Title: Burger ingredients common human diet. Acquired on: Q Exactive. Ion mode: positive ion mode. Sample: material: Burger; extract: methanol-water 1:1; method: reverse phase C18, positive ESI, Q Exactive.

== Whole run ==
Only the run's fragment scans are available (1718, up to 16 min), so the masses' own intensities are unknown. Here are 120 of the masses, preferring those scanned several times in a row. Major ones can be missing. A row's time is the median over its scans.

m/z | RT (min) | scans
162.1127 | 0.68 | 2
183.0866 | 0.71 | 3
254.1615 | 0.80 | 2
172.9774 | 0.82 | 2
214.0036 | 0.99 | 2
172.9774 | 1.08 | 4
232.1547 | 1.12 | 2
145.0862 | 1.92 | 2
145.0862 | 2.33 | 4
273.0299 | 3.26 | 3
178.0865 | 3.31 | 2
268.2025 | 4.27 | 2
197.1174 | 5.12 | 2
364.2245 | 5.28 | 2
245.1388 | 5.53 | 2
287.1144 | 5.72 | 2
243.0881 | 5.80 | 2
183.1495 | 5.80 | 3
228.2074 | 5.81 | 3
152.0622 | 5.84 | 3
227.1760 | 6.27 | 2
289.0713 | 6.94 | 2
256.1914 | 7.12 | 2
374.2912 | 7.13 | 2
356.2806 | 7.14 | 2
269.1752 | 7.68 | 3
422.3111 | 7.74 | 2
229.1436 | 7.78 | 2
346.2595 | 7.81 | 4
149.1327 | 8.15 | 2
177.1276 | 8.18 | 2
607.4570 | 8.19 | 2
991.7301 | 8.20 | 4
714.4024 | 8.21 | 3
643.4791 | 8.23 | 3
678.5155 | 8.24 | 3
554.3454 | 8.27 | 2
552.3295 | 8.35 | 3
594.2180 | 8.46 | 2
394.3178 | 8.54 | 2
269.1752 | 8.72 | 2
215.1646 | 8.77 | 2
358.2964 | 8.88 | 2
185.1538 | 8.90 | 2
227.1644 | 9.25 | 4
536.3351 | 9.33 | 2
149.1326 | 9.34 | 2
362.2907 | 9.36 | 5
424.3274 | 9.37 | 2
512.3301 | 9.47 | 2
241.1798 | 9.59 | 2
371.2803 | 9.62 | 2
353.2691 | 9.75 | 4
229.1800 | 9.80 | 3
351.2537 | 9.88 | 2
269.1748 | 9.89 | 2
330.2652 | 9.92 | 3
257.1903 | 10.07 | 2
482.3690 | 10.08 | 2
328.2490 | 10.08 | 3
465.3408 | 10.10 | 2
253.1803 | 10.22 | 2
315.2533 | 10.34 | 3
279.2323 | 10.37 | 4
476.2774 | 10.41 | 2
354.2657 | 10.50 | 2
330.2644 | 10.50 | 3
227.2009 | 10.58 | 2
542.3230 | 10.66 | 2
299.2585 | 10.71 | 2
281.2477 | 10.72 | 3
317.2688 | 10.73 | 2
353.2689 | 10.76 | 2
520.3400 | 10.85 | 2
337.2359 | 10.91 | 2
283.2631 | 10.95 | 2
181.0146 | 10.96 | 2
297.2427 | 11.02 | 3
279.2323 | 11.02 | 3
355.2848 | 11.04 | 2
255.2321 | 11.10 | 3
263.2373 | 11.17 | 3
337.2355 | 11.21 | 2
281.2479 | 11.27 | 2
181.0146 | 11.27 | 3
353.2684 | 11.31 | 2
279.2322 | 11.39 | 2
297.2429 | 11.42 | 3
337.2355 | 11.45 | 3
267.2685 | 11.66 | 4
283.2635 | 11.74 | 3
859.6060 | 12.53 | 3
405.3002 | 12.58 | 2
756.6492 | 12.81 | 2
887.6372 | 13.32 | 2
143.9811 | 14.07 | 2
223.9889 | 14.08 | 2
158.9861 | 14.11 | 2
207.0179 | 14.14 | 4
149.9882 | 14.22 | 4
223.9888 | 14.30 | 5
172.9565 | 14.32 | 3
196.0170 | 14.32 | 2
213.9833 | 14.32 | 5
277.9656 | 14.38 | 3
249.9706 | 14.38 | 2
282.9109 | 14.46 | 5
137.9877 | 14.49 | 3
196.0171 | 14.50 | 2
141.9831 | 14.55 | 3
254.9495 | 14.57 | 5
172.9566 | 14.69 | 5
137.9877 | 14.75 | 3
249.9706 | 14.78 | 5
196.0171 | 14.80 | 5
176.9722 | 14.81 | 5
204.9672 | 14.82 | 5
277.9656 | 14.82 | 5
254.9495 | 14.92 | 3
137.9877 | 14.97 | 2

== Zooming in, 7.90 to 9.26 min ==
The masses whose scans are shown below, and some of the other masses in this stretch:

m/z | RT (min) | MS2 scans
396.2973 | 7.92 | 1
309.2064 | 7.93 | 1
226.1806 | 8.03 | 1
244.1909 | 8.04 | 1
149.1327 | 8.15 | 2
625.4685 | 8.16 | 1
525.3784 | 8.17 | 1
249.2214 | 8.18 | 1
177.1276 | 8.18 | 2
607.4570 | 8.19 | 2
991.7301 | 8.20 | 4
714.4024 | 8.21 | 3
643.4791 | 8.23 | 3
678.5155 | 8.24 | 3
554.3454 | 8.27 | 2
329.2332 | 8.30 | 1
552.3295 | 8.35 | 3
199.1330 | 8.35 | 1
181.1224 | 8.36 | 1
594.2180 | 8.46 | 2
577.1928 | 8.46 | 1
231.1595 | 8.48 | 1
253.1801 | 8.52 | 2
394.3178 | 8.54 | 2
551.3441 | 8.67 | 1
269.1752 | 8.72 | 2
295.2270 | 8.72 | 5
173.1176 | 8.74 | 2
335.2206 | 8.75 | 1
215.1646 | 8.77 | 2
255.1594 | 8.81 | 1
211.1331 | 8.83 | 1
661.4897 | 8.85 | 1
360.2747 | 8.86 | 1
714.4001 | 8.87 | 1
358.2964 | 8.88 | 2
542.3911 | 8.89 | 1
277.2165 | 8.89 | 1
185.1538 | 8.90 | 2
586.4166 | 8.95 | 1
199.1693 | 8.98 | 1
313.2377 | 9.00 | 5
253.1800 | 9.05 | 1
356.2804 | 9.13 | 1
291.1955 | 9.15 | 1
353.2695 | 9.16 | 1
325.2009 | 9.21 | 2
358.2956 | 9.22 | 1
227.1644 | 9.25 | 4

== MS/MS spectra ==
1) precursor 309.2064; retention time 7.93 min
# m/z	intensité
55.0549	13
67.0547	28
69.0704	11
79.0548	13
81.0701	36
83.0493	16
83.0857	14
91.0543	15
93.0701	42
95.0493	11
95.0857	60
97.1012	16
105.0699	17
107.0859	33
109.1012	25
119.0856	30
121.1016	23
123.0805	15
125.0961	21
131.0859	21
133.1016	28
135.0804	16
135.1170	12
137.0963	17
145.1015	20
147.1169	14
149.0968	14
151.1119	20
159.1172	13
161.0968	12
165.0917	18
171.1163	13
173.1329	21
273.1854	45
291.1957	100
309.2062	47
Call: A weak lead: FA 18:4;O2, C18H28O4, [M+H]+. Estimated probability 0.55.
Annotated peaks:
  55.0549 C4H7+
  67.0547 C5H7+
  69.0704 C5H9+
  79.0548 C6H7+
  81.0701 C6H9+
  83.0493 C5H7O+
  83.0857 C6H11+
  91.0543 C7H7+
  93.0701 C7H9+
  95.0493 C6H7O+
  95.0857 C7H11+
  97.1012 C7H13+
  105.0699 C8H9+
  107.0859 C8H11+
  109.1012 C8H13+
  119.0856 C9H11+
  121.1016 C9H13+
  123.0805 C8H11O+
  125.0961 C8H13O+
  131.0859 C10H11+
  133.1016 C10H13+
  135.0804 C9H11O+
  135.1170 C10H15+
  137.0963 C9H13O+
  145.1015 C11H13+
  147.1169 C11H15+
  149.0968 C10H13O+
  151.1119 C10H15O+
  159.1172 C12H15+
  161.0968 C11H13O+
  165.0917 C10H13O2+
  173.1329 C13H17+
  273.1854 C18H25O2+ (2 H2O lost)
  291.1957 C18H27O3+ (H2O lost)
  309.2062 C18H29O4+ (precursor)

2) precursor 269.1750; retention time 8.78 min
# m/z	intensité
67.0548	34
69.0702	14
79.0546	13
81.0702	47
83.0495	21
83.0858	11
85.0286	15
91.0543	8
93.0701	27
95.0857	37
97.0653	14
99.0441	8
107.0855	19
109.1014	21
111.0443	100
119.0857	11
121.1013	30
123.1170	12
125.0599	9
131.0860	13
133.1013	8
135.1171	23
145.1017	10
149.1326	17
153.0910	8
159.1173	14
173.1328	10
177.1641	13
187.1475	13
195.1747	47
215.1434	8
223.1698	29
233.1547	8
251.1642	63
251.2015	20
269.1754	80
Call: The ion is C15H25O4+. Estimated probability 0.99.
Annotated peaks:
  67.0548 C5H7+
  69.0702 C5H9+
  79.0546 C6H7+
  81.0702 C6H9+
  83.0495 C5H7O+
  83.0858 C6H11+
  85.0286 C4H5O2+
  91.0543 C7H7+
  93.0701 C7H9+
  95.0857 C7H11+
  97.0653 C6H9O+
  99.0441 C5H7O2+
  107.0855 C8H11+
  109.1014 C8H13+
  111.0443 C6H7O2+
  119.0857 C9H11+
  121.1013 C9H13+
  123.1170 C9H15+
  125.0599 C7H9O2+
  131.0860 C10H11+
  133.1013 C10H13+
  135.1171 C10H15+
  145.1017 C11H13+
  149.1326 C11H17+
  153.0910 C9H13O2+
  159.1173 C12H15+
  173.1328 C13H17+
  177.1641 C13H21+ (C2H4O4 lost)
  187.1475 C14H19+
  195.1747 C13H23O+ (C2H2O3 lost)
  215.1434 C15H19O+ (3 H2O lost)
  223.1698 C14H23O2+ (CH2O2 lost)
  233.1547 C15H21O2+ (2 H2O lost)
  251.1642 C15H23O3+ (H2O lost)
  269.1754 C15H25O4+ (precursor)

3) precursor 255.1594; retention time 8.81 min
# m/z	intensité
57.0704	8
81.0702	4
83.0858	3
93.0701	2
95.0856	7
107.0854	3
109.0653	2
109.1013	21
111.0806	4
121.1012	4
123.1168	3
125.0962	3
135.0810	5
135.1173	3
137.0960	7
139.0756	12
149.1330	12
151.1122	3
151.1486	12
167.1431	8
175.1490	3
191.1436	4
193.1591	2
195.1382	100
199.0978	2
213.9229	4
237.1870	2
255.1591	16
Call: Likely formula C14H22O4 ([M+H]+, ion C14H23O4+). Estimated probability 0.90.
Annotated peaks:
  57.0704 C4H9+
  95.0856 C7H11+
  109.1013 C8H13+
  111.0806 C7H11O+
  121.1012 C9H13+
  135.0810 C9H11O+
  137.0960 C9H13O+
  139.0756 C8H11O2+
  149.1330 C11H17+
  151.1486 C11H19+
  167.1431 C11H19O+ (C3H4O3 lost)
  191.1436 C13H19O+ (CH2O2 + H2O lost)
  195.1382 C12H19O2+ (C2H4O2 lost)
  255.1591 C14H23O4+ (precursor)

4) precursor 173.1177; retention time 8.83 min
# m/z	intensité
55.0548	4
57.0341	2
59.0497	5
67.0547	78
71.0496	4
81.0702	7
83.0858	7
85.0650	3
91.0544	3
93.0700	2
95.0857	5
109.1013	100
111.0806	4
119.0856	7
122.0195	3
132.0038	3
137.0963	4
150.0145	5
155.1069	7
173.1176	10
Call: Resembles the [M+H]+ spectrum of FA 9:2 (m/z 155.1067); the precursor differs by +H2O. That gives C9H17O3+. Probably water added: a hydrated form, or a less dehydrated ion of the same compound; the site is not known. The formula is firmer than the structure.
Annotated peaks:
  55.0548 C4H7+
  57.0341 C3H5O+
  59.0497 C3H7O+
  67.0547 C5H7+
  71.0496 C4H7O+
  81.0702 C6H9+ (C3H8O3 lost)
  83.0858 C6H11+ (C3H6O3 lost)
  85.0650 C5H9O+ (C4H8O2 lost)
  91.0544 C7H7+
  93.0700 C7H9+
  95.0857 C7H11+ (C2H6O3 lost)
  109.1013 C8H13+ (CH2O2 + H2O lost)
  111.0806 C7H11O+ (C2H6O2 lost)
  119.0856 C9H11+ (3 H2O lost)
  137.0963 C9H13O+ (2 H2O lost)
  155.1069 C9H15O2+ (H2O lost)
  173.1176 C9H17O3+ (precursor)

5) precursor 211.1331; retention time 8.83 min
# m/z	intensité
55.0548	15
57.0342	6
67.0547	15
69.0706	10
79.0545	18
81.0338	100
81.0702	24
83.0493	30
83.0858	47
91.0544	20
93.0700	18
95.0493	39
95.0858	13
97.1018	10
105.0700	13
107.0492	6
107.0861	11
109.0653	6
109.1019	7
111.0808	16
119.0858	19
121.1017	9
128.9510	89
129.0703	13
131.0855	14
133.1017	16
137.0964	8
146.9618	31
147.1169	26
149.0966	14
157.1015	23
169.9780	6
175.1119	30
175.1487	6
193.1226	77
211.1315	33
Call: Likely formula C12H18O3 ([M+H]+, ion C12H19O3+). Estimated probability 0.93.
Chance of each structure for C12H18O3 [M+H]+:
  2-furan-octanoic acid, O=C(O)CCCCCCCc1ccco1, p=0.38
  not listed, p=0.62
Annotated peaks:
  55.0548 C4H7+
  57.0342 C3H5O+
  67.0547 C5H7+
  69.0706 C5H9+
  79.0545 C6H7+
  81.0338 C5H5O+
  81.0702 C6H9+
  83.0493 C5H7O+
  83.0858 C6H11+
  91.0544 C7H7+
  93.0700 C7H9+
  95.0493 C6H7O+
  95.0858 C7H11+
  97.1018 C7H13+
  105.0700 C8H9+
  107.0492 C7H7O+
  107.0861 C8H11+
  109.0653 C7H9O+
  109.1019 C8H13+
  111.0808 C7H11O+
  119.0858 C9H11+ (C3H8O3 lost)
  121.1017 C9H13+ (C3H6O3 lost)
  129.0703 C10H9+
  131.0855 C10H11+
  133.1017 C10H13+ (C2H6O3 lost)
  137.0964 C9H13O+ (C3H6O2 lost)
  147.1169 C11H15+ (CH2O2 + H2O lost)
  149.0966 C10H13O+ (C2H6O2 lost)
  157.1015 C12H13+ (3 H2O lost)
  175.1119 C12H15O+ (2 H2O lost)
  193.1226 C12H17O2+ (H2O lost)
  211.1315 C12H19O3+ (precursor)

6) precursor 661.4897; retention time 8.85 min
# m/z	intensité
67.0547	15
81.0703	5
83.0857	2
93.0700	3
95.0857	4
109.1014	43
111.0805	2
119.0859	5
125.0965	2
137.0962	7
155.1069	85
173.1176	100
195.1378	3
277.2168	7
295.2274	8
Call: The ion is C36H69O10+. Estimated probability 0.92.
Annotated peaks:
  67.0547 C5H7+
  81.0703 C6H9+
  109.1014 C8H13+
  119.0859 C9H11+
  137.0962 C9H13O+
  155.1069 C9H15O2+
  173.1176 C9H17O3+
  277.2168 C18H29O2+
  295.2274 C18H31O3+

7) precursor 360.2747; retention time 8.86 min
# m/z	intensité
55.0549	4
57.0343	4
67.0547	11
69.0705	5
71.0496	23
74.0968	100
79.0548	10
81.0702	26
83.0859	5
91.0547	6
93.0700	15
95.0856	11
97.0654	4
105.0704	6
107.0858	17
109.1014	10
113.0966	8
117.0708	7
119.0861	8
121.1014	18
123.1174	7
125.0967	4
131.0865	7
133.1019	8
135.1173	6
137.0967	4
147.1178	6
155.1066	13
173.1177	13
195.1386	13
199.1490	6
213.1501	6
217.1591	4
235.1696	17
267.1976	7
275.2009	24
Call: The ion is C19H38NO5+. Estimated probability 0.99.
Annotated peaks:
  55.0549 C4H7+
  57.0343 C3H5O+
  67.0547 C5H7+
  69.0705 C5H9+
  71.0496 C4H7O+
  79.0548 C6H7+
  81.0702 C6H9+
  83.0859 C6H11+
  91.0547 C7H7+
  93.0700 C7H9+
  95.0856 C7H11+
  97.0654 C6H9O+
  105.0704 C8H9+
  107.0858 C8H11+
  109.1014 C8H13+
  113.0966 C7H13O+
  117.0708 C9H9+
  119.0861 C9H11+
  121.1014 C9H13+
  123.1174 C9H15+
  131.0865 C10H11+
  133.1019 C10H13+
  135.1173 C10H15+
  137.0967 C9H13O+
  147.1178 C11H15+
  155.1066 C9H15O2+
  173.1177 C9H17O3+
  195.1386 C12H19O2+
  275.2009 C18H27O2+

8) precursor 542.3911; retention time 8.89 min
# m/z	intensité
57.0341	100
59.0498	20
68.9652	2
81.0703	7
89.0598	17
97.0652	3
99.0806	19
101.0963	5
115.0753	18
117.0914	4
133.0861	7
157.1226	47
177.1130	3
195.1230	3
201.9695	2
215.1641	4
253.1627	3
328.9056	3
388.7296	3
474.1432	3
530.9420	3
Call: Likely formula C26H52O10 ([M+NH4]+, ion C26H56NO10+). Estimated probability 0.97.
Chance of each structure for C26H52O10 [M+NH4]+:
  C=CCOCC(C)OCC(C)OCC(C)OCC(C)OCC(C)OCCOCCOCCOCCO (in silico), p=0.16
  C=CCOC(C)COC(C)COC(C)COC(C)COC(C)COCCOCCOCCOCCO (in silico), p=0.03
  not listed, p=0.81
Annotated peaks:
  57.0341 C3H5O+
  59.0498 C3H7O+
  81.0703 C6H9+
  89.0598 C4H9O2+
  99.0806 C6H11O+
  101.0963 C6H13O+
  115.0753 C6H11O2+
  117.0914 C6H13O2+
  133.0861 C6H13O3+
  157.1226 C9H17O2+

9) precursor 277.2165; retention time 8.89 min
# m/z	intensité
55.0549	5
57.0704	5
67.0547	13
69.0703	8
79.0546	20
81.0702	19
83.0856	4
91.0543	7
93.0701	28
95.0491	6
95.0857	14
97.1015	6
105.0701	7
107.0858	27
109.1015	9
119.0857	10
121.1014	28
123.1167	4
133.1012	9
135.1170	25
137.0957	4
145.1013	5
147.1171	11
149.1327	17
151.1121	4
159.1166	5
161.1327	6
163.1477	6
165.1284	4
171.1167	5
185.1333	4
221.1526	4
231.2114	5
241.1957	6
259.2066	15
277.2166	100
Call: The ion is C18H29O2+. Estimated probability 1.00.
Annotated peaks:
  55.0549 C4H7+
  57.0704 C4H9+
  67.0547 C5H7+
  69.0703 C5H9+
  79.0546 C6H7+
  81.0702 C6H9+
  83.0856 C6H11+
  91.0543 C7H7+
  93.0701 C7H9+
  95.0491 C6H7O+
  95.0857 C7H11+
  97.1015 C7H13+
  105.0701 C8H9+
  107.0858 C8H11+
  109.1015 C8H13+
  119.0857 C9H11+
  121.1014 C9H13+
  123.1167 C9H15+
  133.1012 C10H13+
  135.1170 C10H15+
  137.0957 C9H13O+
  145.1013 C11H13+
  147.1171 C11H15+
  149.1327 C11H17+
  151.1121 C10H15O+
  159.1166 C12H15+
  161.1327 C12H17+
  163.1477 C12H19+
  165.1284 C11H17O+
  231.2114 C17H27+ (CH2O2 lost)
  241.1957 C18H25+ (2 H2O lost)
  259.2066 C18H27O+ (H2O lost)
  277.2166 C18H29O2+ (precursor)

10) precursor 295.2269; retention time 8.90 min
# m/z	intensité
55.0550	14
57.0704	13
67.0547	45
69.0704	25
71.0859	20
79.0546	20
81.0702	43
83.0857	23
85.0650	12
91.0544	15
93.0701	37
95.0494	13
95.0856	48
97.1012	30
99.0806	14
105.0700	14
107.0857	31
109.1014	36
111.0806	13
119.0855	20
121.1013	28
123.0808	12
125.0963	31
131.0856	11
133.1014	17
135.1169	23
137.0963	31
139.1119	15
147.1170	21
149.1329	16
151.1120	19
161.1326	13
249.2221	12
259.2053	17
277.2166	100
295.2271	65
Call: The ion is C18H31O3+. Estimated probability 1.00.
Annotated peaks:
  55.0550 C4H7+
  57.0704 C4H9+
  67.0547 C5H7+
  69.0704 C5H9+
  71.0859 C5H11+
  79.0546 C6H7+
  81.0702 C6H9+
  83.0857 C6H11+
  85.0650 C5H9O+
  91.0544 C7H7+
  93.0701 C7H9+
  95.0494 C6H7O+
  95.0856 C7H11+
  97.1012 C7H13+
  99.0806 C6H11O+
  105.0700 C8H9+
  107.0857 C8H11+
  109.1014 C8H13+
  111.0806 C7H11O+
  119.0855 C9H11+
  121.1013 C9H13+
  123.0808 C8H11O+
  125.0963 C8H13O+
  131.0856 C10H11+
  133.1014 C10H13+
  135.1169 C10H15+
  137.0963 C9H13O+
  139.1119 C9H15O+
  147.1170 C11H15+
  149.1329 C11H17+
  151.1120 C10H15O+
  161.1326 C12H17+
  249.2221 C17H29O+ (CH2O2 lost)
  259.2053 C18H27O+ (2 H2O lost)
  277.2166 C18H29O2+ (H2O lost)
  295.2271 C18H31O3+ (precursor)

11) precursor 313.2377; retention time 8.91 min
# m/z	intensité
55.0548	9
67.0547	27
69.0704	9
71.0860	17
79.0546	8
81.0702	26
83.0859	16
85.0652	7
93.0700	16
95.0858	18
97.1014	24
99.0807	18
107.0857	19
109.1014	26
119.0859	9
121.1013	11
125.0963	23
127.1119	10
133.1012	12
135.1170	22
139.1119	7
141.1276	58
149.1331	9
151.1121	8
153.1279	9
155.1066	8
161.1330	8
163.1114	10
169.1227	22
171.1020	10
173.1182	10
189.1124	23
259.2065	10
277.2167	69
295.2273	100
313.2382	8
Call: Level 3: related to FA 18:2;O, with +O (+15.9949 Da). Formula C18H32O4, [M+H]+. Treat the relationship as a lead only.
Annotated peaks:
  55.0548 C4H7+
  67.0547 C5H7+
  69.0704 C5H9+
  71.0860 C5H11+
  79.0546 C6H7+
  81.0702 C6H9+
  83.0859 C6H11+
  85.0652 C5H9O+
  93.0700 C7H9+
  95.0858 C7H11+
  97.1014 C7H13+
  99.0807 C6H11O+
  107.0857 C8H11+
  109.1014 C8H13+
  119.0859 C9H11+
  121.1013 C9H13+
  125.0963 C8H13O+
  127.1119 C8H15O+
  133.1012 C10H13+
  135.1170 C10H15+
  139.1119 C9H15O+
  149.1331 C11H17+
  151.1121 C10H15O+
  153.1279 C10H17O+
  155.1066 C9H15O2+
  161.1330 C12H17+
  163.1114 C11H15O+
  169.1227 C10H17O2+
  189.1124 C9H17O4+
  259.2065 C18H27O+ (3 H2O lost)
  277.2167 C18H29O2+ (2 H2O lost)
  295.2273 C18H31O3+ (H2O lost)
  313.2382 C18H33O4+ (precursor)

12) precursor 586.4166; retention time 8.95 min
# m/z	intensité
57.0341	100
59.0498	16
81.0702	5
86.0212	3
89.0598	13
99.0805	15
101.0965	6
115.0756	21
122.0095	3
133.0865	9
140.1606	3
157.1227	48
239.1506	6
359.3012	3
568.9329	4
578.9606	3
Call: Likely formula C28H56O11 ([M+NH4]+, ion C28H60NO11+). Estimated probability 0.97. Likely class: Organooxygen compounds.
Chance of each structure for C28H56O11 [M+NH4]+:
  C=CCOCC(C)OCC(C)OCC(C)OCC(C)OCC(C)OCCOCCOCCOCCOCCO (in silico), p=0.16
  not listed, p=0.84
Annotated peaks:
  57.0341 C3H5O+
  59.0498 C3H7O+
  81.0702 C6H9+
  89.0598 C4H9O2+
  99.0805 C6H11O+
  101.0965 C6H13O+
  115.0756 C6H11O2+
  133.0865 C6H13O3+
  157.1227 C9H17O2+

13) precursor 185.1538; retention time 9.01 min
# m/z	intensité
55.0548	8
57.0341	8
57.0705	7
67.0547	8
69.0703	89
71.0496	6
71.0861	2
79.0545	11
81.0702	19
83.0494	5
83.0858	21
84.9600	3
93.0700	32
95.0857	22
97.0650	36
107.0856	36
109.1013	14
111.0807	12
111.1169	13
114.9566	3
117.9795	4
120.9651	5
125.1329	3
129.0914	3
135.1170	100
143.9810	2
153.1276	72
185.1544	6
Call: The ion is C11H21O2+. Estimated probability 1.00.
Annotated peaks:
  55.0548 C4H7+
  57.0341 C3H5O+
  57.0705 C4H9+
  67.0547 C5H7+
  69.0703 C5H9+
  71.0496 C4H7O+
  79.0545 C6H7+
  81.0702 C6H9+
  83.0494 C5H7O+
  83.0858 C6H11+
  93.0700 C7H9+
  95.0857 C7H11+ (C4H10O2 lost)
  97.0650 C6H9O+ (C5H12O lost)
  107.0856 C8H11+
  109.1013 C8H13+ (C3H8O2 lost)
  111.0807 C7H11O+ (C4H10O lost)
  111.1169 C8H15+ (C3H6O2 lost)
  135.1170 C10H15+
  153.1276 C10H17O+ (CH4O lost)
  185.1544 C11H21O2+ (precursor)

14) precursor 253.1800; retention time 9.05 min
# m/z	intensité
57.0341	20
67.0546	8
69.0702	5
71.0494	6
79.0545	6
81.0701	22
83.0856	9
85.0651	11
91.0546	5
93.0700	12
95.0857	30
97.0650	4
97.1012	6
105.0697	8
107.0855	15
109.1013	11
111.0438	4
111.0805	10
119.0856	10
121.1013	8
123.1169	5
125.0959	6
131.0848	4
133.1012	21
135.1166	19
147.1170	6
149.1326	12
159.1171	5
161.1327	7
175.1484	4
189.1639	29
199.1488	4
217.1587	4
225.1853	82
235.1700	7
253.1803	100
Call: The ion is C15H25O3+. Estimated probability 1.00.
Annotated peaks:
  57.0341 C3H5O+
  67.0546 C5H7+
  69.0702 C5H9+
  71.0494 C4H7O+
  79.0545 C6H7+
  81.0701 C6H9+
  83.0856 C6H11+
  85.0651 C5H9O+
  91.0546 C7H7+
  93.0700 C7H9+
  95.0857 C7H11+
  97.0650 C6H9O+
  97.1012 C7H13+
  105.0697 C8H9+
  107.0855 C8H11+
  109.1013 C8H13+
  111.0438 C6H7O2+
  111.0805 C7H11O+
  119.0856 C9H11+
  121.1013 C9H13+
  123.1169 C9H15+
  125.0959 C8H13O+
  131.0848 C10H11+
  133.1012 C10H13+
  135.1166 C10H15+
  147.1170 C11H15+
  149.1326 C11H17+
  159.1171 C12H15+
  161.1327 C12H17+ (C3H8O3 lost)
  175.1484 C13H19+ (C2H6O3 lost)
  189.1639 C14H21+ (CH2O2 + H2O lost)
  199.1488 C15H19+ (3 H2O lost)
  217.1587 C15H21O+ (2 H2O lost)
  225.1853 C14H25O2+ (CO lost)
  235.1700 C15H23O2+ (H2O lost)
  253.1803 C15H25O3+ (precursor)

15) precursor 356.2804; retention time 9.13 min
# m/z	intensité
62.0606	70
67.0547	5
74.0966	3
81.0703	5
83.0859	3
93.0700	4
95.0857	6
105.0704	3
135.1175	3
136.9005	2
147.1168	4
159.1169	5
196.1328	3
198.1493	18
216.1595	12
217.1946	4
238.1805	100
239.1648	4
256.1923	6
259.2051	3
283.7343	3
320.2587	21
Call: The ion is C20H38NO4+. Estimated probability 0.94. Likely class: Organonitrogen compounds.
Annotated peaks:
  62.0606 C2H8NO+
  67.0547 C5H7+
  81.0703 C6H9+
  93.0700 C7H9+
  95.0857 C7H11+
  159.1169 C12H15+
  198.1493 C11H20NO2+
  216.1595 C11H22NO3+
  238.1805 C14H24NO2+
  320.2587 C20H34NO2+ (2 H2O lost)

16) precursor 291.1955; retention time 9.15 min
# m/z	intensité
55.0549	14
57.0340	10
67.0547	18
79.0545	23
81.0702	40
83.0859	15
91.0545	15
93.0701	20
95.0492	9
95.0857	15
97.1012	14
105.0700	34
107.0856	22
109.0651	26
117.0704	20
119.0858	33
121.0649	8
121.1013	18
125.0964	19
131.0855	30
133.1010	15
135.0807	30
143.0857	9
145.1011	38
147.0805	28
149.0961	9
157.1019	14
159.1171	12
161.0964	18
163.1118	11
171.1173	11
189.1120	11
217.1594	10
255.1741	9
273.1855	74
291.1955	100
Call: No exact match. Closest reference: FA 18:2;O3 ([M+H-2H2O]+ 293.2111), shifted by -2.0157 (-H2). Ion formula C18H27O3+. The formula is firmer than the structure.
Annotated peaks:
  55.0549 C4H7+
  67.0547 C5H7+
  79.0545 C6H7+
  81.0702 C6H9+
  83.0859 C6H11+
  91.0545 C7H7+
  93.0701 C7H9+
  95.0492 C6H7O+
  95.0857 C7H11+
  97.1012 C7H13+
  105.0700 C8H9+
  107.0856 C8H11+
  109.0651 C7H9O+
  117.0704 C9H9+
  119.0858 C9H11+
  121.0649 C8H9O+
  121.1013 C9H13+
  125.0964 C8H13O+
  131.0855 C10H11+
  133.1010 C10H13+
  135.0807 C9H11O+
  143.0857 C11H11+
  145.1011 C11H13+
  147.0805 C10H11O+
  149.0961 C10H13O+
  157.1019 C12H13+
  159.1171 C12H15+
  161.0964 C11H13O+
  163.1118 C11H15O+
  171.1173 C13H15+
  255.1741 C18H23O+ (2 H2O lost)
  273.1855 C18H25O2+ (H2O lost)
  291.1955 C18H27O3+ (precursor)

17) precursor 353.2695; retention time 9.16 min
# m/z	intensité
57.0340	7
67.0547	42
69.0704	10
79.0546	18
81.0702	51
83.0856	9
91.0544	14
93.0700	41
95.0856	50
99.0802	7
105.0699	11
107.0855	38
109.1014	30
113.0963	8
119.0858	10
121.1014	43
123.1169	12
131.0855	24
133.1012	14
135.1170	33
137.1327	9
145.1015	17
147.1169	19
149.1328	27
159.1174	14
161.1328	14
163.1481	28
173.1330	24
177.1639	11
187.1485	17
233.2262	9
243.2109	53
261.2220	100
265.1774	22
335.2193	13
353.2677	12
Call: The ion is C21H37O4+. Estimated probability 1.00. Likely class: Fatty Acyls.
Annotated peaks:
  57.0340 C3H5O+
  67.0547 C5H7+
  69.0704 C5H9+
  79.0546 C6H7+
  81.0702 C6H9+
  83.0856 C6H11+
  91.0544 C7H7+
  93.0700 C7H9+
  95.0856 C7H11+
  99.0802 C6H11O+
  105.0699 C8H9+
  107.0855 C8H11+
  109.1014 C8H13+
  113.0963 C7H13O+
  119.0858 C9H11+
  121.1014 C9H13+
  123.1169 C9H15+
  131.0855 C10H11+
  133.1012 C10H13+
  135.1170 C10H15+
  137.1327 C10H17+
  145.1015 C11H13+
  147.1169 C11H15+
  149.1328 C11H17+
  159.1174 C12H15+
  161.1328 C12H17+
  163.1481 C12H19+
  173.1330 C13H17+
  177.1639 C13H21+
  187.1485 C14H19+
  233.2262 C17H29+
  243.2109 C18H27+
  261.2220 C18H29O+ (C3H8O3 lost)
  353.2677 C21H37O4+ (precursor)

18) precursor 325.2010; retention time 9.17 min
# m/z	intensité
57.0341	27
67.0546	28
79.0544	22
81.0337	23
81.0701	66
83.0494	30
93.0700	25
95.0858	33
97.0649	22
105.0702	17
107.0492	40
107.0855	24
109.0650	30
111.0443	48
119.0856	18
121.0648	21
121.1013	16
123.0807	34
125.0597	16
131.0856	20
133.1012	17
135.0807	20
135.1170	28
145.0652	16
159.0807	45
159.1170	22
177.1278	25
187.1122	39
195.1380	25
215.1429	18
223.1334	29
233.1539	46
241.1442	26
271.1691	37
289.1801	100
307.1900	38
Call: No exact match. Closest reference: FA 18:2;O3 ([M+H-H2O]+ 311.2217), shifted by +13.9793 (+O -H2). That gives C18H29O5+. Treat the relationship as a lead only.
Annotated peaks:
  67.0546 C5H7+
  79.0544 C6H7+
  81.0337 C5H5O+
  81.0701 C6H9+
  83.0494 C5H7O+
  93.0700 C7H9+
  95.0858 C7H11+
  97.0649 C6H9O+
  105.0702 C8H9+
  107.0492 C7H7O+
  107.0855 C8H11+
  109.0650 C7H9O+
  111.0443 C6H7O2+
  119.0856 C9H11+
  121.0648 C8H9O+
  121.1013 C9H13+
  123.0807 C8H11O+
  125.0597 C7H9O2+
  131.0856 C10H11+
  133.1012 C10H13+
  135.0807 C9H11O+
  135.1170 C10H15+
  145.0652 C10H9O+
  159.0807 C11H11O+
  159.1170 C12H15+
  177.1278 C12H17O+
  195.1380 C12H19O2+
  271.1691 C18H23O2+ (3 H2O lost)
  289.1801 C18H25O3+ (2 H2O lost)
  307.1900 C18H27O4+ (H2O lost)

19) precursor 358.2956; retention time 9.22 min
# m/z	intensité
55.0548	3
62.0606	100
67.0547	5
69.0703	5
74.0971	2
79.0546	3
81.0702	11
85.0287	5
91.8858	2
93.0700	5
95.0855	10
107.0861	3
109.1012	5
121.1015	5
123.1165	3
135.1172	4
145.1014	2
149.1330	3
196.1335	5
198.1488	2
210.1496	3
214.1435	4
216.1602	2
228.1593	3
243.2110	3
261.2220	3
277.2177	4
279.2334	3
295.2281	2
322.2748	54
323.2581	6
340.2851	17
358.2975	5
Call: The ion is C20H40NO4+. Estimated probability 0.99. Likely class: Organonitrogen compounds.
Annotated peaks:
  62.0606 C2H8NO+
  67.0547 C5H7+
  69.0703 C5H9+
  81.0702 C6H9+
  85.0287 C4H5O2+
  93.0700 C7H9+
  95.0855 C7H11+
  109.1012 C8H13+
  121.1015 C9H13+
  196.1335 C11H18NO2+
  277.2177 C18H29O2+
  322.2748 C20H36NO2+ (2 H2O lost)
  323.2581 C20H35O3+ (H2O + NH3 lost)
  340.2851 C20H38NO3+ (H2O lost)
  358.2975 C20H40NO4+ (precursor)

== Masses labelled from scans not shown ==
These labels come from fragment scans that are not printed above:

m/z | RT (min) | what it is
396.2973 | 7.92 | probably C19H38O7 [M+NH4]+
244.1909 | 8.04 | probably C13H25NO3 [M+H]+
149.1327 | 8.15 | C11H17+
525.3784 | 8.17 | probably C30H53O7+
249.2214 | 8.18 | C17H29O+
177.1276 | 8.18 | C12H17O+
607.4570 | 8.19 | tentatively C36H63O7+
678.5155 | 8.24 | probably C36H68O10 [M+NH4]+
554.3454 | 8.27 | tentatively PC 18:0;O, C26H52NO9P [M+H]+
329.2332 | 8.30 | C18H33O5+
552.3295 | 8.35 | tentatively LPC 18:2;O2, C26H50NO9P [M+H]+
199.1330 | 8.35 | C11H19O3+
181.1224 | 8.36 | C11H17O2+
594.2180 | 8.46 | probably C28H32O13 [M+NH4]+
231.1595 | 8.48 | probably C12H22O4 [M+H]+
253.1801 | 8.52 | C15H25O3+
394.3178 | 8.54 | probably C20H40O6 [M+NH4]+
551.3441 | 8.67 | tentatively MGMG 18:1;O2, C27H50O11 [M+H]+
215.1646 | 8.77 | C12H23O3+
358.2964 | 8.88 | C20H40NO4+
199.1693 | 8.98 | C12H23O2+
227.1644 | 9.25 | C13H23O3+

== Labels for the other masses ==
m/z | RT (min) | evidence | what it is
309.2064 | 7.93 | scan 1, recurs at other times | tentatively FA 18:4;O2, C18H28O4 [M+H]+ (perhaps background, or a peak's tail)
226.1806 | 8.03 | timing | probably [M+H-H2O]+ of the molecule that gives 244.1909 (C13H25NO3)
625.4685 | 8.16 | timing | probably [M+H-2H2O]+ of the molecule that gives 678.5155 (C36H68O10)
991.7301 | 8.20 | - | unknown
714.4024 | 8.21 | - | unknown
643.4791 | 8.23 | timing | probably [M+H-H2O]+ of the molecule that gives 678.5155 (C36H68O10)
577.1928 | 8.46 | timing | probably [M+H]+ of the molecule that gives 594.2180 (C28H32O13)
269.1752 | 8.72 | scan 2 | C15H25O4+
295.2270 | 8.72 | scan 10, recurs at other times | C18H31O3+ (perhaps background, or a peak's tail)
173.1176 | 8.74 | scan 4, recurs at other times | C9H17O3+ (perhaps background, or a peak's tail)
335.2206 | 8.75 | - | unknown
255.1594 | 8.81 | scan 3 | probably C14H22O4 [M+H]+
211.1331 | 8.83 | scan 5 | probably C12H18O3 [M+H]+
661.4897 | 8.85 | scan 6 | C36H69O10+
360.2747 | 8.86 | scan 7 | C19H38NO5+
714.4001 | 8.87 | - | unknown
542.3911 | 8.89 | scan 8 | probably C26H52O10 [M+NH4]+, in a PEG-type series, so probably a contaminant
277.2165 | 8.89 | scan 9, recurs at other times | C18H29O2+ (perhaps background, or a peak's tail)
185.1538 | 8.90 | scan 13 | C11H21O2+
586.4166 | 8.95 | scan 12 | probably C28H56O11 [M+NH4]+, in a PEG-type series, so probably a contaminant
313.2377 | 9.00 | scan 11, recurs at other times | probably C18H32O4 [M+H]+ (perhaps background, or a peak's tail)
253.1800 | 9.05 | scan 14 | C15H25O3+
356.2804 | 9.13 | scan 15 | C20H38NO4+
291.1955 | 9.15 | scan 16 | C18H27O3+
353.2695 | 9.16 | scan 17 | C21H37O4+
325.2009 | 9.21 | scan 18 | C18H29O5+
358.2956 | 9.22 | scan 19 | C20H40NO4+

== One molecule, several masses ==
- At 8.04 min, 2 masses probably come from one molecule, C13H25NO3: 244.1909 [M+H]+ and 226.1806 [M+H-H2O]+.
- At 8.24 min, 3 masses probably come from one molecule, C36H68O10: 678.5155 [M+NH4]+, 643.4791 [M+H-H2O]+ and 625.4685 [M+H-2H2O]+.
- At 8.46 min, 2 masses probably come from one molecule, C28H32O13: 594.2180 [M+NH4]+ and 577.1928 [M+H]+.